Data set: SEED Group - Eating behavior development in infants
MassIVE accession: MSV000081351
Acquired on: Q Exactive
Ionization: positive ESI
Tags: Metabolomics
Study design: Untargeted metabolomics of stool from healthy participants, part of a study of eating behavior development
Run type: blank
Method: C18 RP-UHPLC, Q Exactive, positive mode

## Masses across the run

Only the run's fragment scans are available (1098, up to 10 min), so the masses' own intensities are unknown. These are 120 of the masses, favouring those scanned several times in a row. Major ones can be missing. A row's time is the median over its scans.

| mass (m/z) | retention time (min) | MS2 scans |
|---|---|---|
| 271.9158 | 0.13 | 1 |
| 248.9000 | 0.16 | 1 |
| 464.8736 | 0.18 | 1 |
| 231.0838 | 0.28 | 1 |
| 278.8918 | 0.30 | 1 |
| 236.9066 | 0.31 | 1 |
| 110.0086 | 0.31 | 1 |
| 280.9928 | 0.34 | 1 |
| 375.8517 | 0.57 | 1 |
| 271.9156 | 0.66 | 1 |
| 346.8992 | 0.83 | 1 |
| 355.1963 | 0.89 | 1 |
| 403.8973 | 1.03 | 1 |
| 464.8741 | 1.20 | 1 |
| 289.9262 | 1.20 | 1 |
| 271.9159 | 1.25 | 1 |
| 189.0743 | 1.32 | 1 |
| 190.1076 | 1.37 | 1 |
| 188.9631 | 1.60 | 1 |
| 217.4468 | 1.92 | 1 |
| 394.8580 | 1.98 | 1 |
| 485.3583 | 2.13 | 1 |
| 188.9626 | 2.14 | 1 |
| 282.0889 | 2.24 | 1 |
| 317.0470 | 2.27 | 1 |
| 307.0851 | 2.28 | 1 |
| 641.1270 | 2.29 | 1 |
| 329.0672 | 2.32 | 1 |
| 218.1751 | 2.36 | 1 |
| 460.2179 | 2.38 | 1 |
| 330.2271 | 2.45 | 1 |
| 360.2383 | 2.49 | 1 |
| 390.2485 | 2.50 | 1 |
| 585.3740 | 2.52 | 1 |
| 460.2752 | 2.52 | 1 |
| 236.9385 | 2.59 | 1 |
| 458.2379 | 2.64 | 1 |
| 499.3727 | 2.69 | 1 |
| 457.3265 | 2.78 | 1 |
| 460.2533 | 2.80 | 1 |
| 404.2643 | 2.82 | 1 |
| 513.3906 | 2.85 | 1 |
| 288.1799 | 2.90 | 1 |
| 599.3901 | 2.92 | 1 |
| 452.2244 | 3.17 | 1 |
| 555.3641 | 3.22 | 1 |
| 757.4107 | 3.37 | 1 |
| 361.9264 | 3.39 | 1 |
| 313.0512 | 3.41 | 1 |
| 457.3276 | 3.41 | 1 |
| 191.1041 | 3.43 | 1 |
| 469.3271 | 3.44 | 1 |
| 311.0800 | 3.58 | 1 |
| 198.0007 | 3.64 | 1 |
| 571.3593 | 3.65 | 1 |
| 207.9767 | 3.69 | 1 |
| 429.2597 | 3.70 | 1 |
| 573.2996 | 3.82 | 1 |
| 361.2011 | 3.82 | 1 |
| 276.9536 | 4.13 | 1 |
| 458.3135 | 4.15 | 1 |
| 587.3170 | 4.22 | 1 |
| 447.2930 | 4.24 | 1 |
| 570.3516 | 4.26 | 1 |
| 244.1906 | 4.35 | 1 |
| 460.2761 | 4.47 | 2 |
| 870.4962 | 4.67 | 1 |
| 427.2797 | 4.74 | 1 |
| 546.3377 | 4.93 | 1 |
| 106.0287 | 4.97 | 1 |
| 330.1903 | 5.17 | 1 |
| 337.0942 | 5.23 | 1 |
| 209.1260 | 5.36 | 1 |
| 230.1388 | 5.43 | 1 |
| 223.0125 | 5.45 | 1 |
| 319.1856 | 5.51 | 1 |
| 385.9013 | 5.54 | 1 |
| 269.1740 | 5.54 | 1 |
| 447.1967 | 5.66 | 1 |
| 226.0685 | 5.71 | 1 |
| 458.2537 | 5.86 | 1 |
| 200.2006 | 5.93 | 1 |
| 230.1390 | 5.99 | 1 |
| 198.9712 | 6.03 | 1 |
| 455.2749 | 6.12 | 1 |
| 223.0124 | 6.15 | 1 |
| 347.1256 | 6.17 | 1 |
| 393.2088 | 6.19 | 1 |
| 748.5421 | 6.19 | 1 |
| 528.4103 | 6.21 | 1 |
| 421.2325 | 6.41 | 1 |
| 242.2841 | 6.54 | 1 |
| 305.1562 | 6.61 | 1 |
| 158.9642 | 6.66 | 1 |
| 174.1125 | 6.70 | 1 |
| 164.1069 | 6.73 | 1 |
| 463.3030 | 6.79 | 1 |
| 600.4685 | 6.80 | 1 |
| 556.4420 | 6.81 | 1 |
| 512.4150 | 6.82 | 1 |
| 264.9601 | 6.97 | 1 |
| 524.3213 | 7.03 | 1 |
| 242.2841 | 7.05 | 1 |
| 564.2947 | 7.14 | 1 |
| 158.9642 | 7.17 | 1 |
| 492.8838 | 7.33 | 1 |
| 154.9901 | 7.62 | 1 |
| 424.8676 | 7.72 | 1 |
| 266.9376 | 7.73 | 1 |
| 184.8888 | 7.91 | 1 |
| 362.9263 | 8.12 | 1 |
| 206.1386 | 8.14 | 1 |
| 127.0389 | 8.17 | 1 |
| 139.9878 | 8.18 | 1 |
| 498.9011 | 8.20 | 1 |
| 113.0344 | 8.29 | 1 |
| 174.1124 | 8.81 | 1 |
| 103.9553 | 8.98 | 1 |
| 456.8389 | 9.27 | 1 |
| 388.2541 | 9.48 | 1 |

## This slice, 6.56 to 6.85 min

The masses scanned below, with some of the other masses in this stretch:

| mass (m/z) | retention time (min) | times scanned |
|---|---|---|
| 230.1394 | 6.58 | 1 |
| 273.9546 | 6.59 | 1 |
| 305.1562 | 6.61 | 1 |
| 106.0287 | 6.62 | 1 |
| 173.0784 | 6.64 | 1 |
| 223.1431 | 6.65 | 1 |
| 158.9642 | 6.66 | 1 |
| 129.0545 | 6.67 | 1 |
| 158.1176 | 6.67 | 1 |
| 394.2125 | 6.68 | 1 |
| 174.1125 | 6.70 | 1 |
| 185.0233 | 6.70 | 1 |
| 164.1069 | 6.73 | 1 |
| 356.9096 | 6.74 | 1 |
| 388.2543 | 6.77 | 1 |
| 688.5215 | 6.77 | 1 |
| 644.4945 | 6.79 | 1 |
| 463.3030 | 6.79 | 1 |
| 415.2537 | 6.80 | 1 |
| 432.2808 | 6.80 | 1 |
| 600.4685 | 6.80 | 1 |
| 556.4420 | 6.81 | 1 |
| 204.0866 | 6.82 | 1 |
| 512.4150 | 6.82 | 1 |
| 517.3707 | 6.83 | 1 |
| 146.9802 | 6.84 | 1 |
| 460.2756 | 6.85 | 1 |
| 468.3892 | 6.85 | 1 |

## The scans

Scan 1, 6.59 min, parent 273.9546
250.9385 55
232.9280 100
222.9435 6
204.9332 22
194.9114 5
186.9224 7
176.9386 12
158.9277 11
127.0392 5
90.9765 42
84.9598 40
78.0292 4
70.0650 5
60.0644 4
Reads as inorganic or metal-containing ion. (p = 0.80)

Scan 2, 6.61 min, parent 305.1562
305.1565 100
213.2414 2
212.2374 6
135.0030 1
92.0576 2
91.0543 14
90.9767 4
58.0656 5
Best ion formula, uncertain: C12H26NaO7+. This ion alone may not settle the call.

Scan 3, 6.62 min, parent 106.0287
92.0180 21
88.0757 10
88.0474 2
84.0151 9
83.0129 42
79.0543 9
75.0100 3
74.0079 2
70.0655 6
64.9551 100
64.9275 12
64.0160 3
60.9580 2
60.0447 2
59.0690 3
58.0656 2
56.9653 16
Not annotated.

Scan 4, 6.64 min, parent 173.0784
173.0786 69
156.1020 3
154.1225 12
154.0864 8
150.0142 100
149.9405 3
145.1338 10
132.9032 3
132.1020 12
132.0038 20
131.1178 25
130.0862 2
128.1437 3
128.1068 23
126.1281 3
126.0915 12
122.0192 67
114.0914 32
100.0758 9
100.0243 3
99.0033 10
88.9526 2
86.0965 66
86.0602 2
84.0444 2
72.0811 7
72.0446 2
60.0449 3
Low-mass fragments fit 100.0758 C5H10NO+.

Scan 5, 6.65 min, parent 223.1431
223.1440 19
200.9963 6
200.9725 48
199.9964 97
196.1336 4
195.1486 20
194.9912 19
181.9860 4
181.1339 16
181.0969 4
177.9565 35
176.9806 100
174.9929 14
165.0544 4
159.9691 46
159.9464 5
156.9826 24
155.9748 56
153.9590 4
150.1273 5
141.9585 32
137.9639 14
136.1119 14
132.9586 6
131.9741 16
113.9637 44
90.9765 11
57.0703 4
Mass differences fit CO to 195.1486, C2H2O to 181.1339. Low-mass fragments fit 136.1119 C9H14N+.

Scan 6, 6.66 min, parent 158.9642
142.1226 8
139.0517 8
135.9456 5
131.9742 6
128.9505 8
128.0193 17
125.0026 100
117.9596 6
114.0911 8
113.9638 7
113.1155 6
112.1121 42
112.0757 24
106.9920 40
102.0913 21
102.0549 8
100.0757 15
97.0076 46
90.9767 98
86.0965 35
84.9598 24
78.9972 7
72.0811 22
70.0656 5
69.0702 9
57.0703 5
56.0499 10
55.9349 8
No confident match or formula.

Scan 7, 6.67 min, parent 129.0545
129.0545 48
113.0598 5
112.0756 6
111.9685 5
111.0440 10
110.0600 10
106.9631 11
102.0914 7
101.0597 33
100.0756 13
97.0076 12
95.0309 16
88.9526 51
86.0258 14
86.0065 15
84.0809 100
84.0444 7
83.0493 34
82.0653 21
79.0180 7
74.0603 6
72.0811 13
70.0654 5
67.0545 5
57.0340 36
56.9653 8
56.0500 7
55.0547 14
Mass differences fit CO to 101.0597, CH2O2 to 83.0493, C2H2O3 to 55.0547. Low-mass fragments fit 113.0598 C6H9O2+, 111.0440 C6H7O2+, 101.0597 C5H9O2+, 84.0444 C4H6NO+, 83.0493 C5H7O+, 57.0340 C3H5O+, 56.0500 C3H6N+, 55.0547 C4H7+.

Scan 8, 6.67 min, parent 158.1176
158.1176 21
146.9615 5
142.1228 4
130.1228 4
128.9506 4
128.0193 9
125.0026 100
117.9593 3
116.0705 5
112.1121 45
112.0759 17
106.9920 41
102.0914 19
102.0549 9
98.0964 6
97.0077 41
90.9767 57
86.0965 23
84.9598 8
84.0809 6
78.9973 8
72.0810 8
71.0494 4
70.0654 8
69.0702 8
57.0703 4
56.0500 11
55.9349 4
C8H16NO2+; most likely C8H15NO2 as [M+H]+. No structure assigned. Much of the strong signal is not assigned to this ion.

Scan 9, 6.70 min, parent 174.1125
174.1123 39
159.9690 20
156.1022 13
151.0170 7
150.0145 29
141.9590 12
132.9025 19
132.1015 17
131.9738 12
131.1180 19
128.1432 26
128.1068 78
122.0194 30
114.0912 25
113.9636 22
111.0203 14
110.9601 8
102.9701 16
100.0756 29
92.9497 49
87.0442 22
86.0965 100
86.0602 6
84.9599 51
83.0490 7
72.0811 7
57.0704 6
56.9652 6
C8H16NO3+; most likely C8H15NO3 as [M+H]+. No structure assigned.

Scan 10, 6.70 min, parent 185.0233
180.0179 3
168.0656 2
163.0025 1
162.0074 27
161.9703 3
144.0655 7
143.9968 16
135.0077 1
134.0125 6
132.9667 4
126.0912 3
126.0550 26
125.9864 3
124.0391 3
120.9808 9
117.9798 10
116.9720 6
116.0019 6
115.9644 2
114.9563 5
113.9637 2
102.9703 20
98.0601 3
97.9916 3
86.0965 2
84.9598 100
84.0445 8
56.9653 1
Likely calcium adduct ion: CaC5H9N2O3+. (p = 0.68)

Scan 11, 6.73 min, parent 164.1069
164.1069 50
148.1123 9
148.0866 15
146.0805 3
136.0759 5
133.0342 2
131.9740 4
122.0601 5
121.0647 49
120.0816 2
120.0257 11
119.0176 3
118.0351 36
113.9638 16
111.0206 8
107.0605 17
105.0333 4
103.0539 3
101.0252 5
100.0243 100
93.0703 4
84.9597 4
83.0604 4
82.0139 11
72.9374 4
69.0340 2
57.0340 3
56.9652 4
Best ion formula, uncertain: C10H14NO+. The call may need more than this one scan. Much of the strong signal is not assigned to this ion.

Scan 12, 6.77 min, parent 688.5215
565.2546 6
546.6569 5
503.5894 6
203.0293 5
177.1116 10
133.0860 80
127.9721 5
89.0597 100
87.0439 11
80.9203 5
C34H74NO12+; most likely C34H70O12 as [M+NH4]+. No structure assigned. (p = 0.86). Class: Organooxygen compounds.
Peaks:
- 87.0439 C4H7O2+
- 89.0597 C4H9O2+
- 133.0860 C6H13O3+
- 177.1116 C8H17O4+
Structure candidates for C34H70O12 [M+NH4]+, most likely first:
- 0.36 CCCCCCCCCCCCOCCOCCOCCOCCOCCOCCOCCOCCOCCOCCOCCO
- 0.04 CCCCCCCCCCC(C)OCCOCCOCCOCCOCCOCCOCCOCCOCCOCCOCCO (in silico)
- 0.60 none of these

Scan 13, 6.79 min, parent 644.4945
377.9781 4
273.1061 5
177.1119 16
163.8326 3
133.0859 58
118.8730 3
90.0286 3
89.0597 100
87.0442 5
C32H70NO11+; most likely C32H66O11 as [M+NH4]+. No structure assigned. (p = 0.87). Class: Organooxygen compounds.
Peaks:
- 87.0442 C4H7O2+
- 89.0597 C4H9O2+
- 133.0859 C6H13O3+
- 177.1119 C8H17O4+
Structure candidates for C32H66O11 [M+NH4]+, most likely first:
- 0.37 CCCCCCCCCCCCOCCOCCOCCOCCOCCOCCOCCOCCOCCOCCO
- 0.06 CC(C)CC(C)CC(CC(C)C)OCCOCCOCCOCCOCCOCCOCCOCCOCCOCCO
- 0.04 CCCCCCCCCCC(C)OCCOCCOCCOCCOCCOCCOCCOCCOCCOCCO (in silico)
- 0.53 none of these

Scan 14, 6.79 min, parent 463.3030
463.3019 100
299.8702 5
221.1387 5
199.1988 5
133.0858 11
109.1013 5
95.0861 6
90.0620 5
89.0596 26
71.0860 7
[M+Na]+ of C25H44O6; a weak lead is CCCCCCCCCc1ccc(OCCOCCOCCOCCOCCO)cc1 or something close to it. (p = 0.50). Class: Benzene and substituted derivatives. This ion alone may not settle the call.
Peaks:
- 71.0860 C5H11+
- 95.0861 C7H11+
- 109.1013 C8H13+
- 463.3019 C25H44NaO6+ (precursor)

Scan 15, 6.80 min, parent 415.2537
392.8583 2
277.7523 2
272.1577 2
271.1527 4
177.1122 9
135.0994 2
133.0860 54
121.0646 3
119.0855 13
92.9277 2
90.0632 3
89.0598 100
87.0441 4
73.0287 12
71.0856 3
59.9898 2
Likely Nonaethylene glycol, OCCOCCOCCOCCOCCOCCOCCOCCOCCO (C18H38O10, [M+H]+). (p = 0.88).
Peaks:
- 73.0287 C3H5O2+
- 89.0598 C4H9O2+
- 119.0855 C9H11+
- 133.0860 C6H13O3+
- 177.1122 C8H17O4+
Structure candidates for C18H38O10 [M+H]+, most likely first:
- 0.88 Nonaethylene glycol, OCCOCCOCCOCCOCCOCCOCCOCCOCCO
- 0.12 none of these

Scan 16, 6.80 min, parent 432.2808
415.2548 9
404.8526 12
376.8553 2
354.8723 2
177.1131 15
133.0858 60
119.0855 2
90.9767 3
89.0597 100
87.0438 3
Likely Nonaethylene glycol, OCCOCCOCCOCCOCCOCCOCCOCCOCCO (C18H38O10, [M+NH4]+). (p = 0.87).
Peaks:
- 89.0597 C4H9O2+
- 133.0858 C6H13O3+
- 415.2548 C18H39O10+ (NH3 lost)
Structure candidates for C18H38O10 [M+NH4]+, most likely first:
- 0.87 Nonaethylene glycol, OCCOCCOCCOCCOCCOCCOCCOCCOCCO
- 0.13 none of these

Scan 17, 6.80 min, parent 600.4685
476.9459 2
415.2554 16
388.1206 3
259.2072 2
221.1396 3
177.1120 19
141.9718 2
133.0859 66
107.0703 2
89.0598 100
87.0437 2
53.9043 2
Likely Polidocanol, CCCCCCCCCCCCOCCOCCOCCOCCOCCOCCOCCOCCOCCO or a close isomer (C30H62O10, [M+NH4]+). (p = 0.86).
Peaks:
- 89.0598 C4H9O2+
- 133.0859 C6H13O3+
- 177.1120 C8H17O4+
- 415.2554 C18H39O10+ (C12H27N lost)

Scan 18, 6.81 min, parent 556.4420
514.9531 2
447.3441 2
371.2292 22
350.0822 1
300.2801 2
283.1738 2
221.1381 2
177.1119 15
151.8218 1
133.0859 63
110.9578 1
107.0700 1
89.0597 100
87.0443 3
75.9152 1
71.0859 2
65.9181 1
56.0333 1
Likely Octaethylene glycol monododecyl ether, CCCCCCCCCCCCOCCOCCOCCOCCOCCOCCOCCOCCO or a close isomer (C28H58O9, [M+NH4]+). (p = 0.74).
Peaks:
- 89.0597 C4H9O2+
- 133.0859 C6H13O3+
- 177.1119 C8H17O4+
- 371.2292 C16H35O9+ (C12H27N lost)

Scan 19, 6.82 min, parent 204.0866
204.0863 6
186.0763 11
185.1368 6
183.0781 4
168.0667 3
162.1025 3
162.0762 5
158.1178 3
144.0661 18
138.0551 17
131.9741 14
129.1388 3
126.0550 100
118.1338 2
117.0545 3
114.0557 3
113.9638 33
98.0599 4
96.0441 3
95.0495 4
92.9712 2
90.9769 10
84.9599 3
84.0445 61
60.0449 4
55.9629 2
Likely N-acetylglucosamine, CC(=O)NC1C(O)OC(CO)C(O)C1O or a close isomer (C8H15NO6, [M+H-H2O]+). (p = 0.75). Class: Organooxygen compounds.
Peaks:
- 84.0445 C4H6NO+ (C4H8O4 lost)
- 95.0495 C6H7O+ (C2H7NO4 lost)
- 126.0550 C6H8NO2+ (C2H6O3 lost)
- 138.0551 C7H8NO2+
- 144.0661 C6H10NO3+ (C2H4O2 lost)
- 162.0762 C6H12NO4+ (C2H2O lost)
- 186.0763 C8H12NO4+ (H2O lost)
- 204.0863 C8H14NO5+ (precursor)
Structure candidates for C8H15NO6 [M+H-H2O]+, most likely first:
- 0.26 N-acetylglucosamine, CC(=O)NC1C(O)OC(CO)C(O)C1O
- 0.05 N-Acetyl-D-Mannosamine, CC(=O)NC(C=O)C(O)C(O)C(O)CO
- 0.69 none of these

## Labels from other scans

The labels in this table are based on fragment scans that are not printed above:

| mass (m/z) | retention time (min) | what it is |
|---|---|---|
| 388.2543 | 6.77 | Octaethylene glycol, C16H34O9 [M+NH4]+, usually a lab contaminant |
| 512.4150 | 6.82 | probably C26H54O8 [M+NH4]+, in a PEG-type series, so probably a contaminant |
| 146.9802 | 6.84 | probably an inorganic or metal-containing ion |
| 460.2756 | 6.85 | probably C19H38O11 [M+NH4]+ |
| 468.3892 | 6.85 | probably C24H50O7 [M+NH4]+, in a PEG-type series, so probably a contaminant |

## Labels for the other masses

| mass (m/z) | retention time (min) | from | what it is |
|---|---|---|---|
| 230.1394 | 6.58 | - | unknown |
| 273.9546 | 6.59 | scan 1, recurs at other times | probably an inorganic or metal-containing ion (perhaps background, or a peak's tail) |
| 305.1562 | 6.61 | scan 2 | tentatively C12H26NaO7+ |
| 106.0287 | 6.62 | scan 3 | unknown |
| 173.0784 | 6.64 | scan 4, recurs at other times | unknown (perhaps background, or a peak's tail) |
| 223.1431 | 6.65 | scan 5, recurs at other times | unknown (perhaps background, or a peak's tail) |
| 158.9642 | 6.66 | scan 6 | unknown |
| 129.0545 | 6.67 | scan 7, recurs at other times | unknown (perhaps background, or a peak's tail) |
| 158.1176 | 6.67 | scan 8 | probably C8H15NO2 [M+H]+ (the spectrum may be mixed) |
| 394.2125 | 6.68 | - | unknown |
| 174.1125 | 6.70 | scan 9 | probably C8H15NO3 [M+H]+ |
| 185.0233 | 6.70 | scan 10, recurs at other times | probably a calcium adduct ion (perhaps background, or a peak's tail) |
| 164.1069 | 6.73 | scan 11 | tentatively C10H14NO+ (the spectrum may be mixed) |
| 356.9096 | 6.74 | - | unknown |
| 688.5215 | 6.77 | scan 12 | probably C34H70O12 [M+NH4]+, in a PEG-type series, so probably a contaminant |
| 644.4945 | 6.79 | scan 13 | probably C32H66O11 [M+NH4]+, in a PEG-type series, so probably a contaminant |
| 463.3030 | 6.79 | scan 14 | tentatively CCCCCCCCCc1ccc(OCCOCCOCCOCCOCCO)cc1 or an isomer, C25H44O6 [M+Na]+, usually a lab contaminant |
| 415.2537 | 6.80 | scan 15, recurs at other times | likely Nonaethylene glycol, C18H38O10 [M+H]+, usually a lab contaminant (perhaps background, or a peak's tail) |
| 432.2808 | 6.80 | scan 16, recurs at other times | likely Nonaethylene glycol, C18H38O10 [M+NH4]+, usually a lab contaminant (perhaps background, or a peak's tail) |
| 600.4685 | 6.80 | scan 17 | likely Polidocanol or an isomer, C30H62O10 [M+NH4]+, usually a lab contaminant |
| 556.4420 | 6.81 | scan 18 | likely Octaethylene glycol monododecyl ether or an isomer, C28H58O9 [M+NH4]+, usually a lab contaminant |
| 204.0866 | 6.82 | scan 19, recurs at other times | likely N-acetylglucosamine or an isomer, C8H15NO6 [M+H-H2O]+ (perhaps background, or a peak's tail) |
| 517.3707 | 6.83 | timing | probably [M+Na]+ of the molecule that gives 512.4150 (C26H54O8), in a PEG-type series, so probably a contaminant |

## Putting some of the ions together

- At 6.82 min, 2 masses probably come from one molecule, C26H54O8, in a PEG-type series, so probably a contaminant: 512.4150 [M+NH4]+ and 517.3707 [M+Na]+.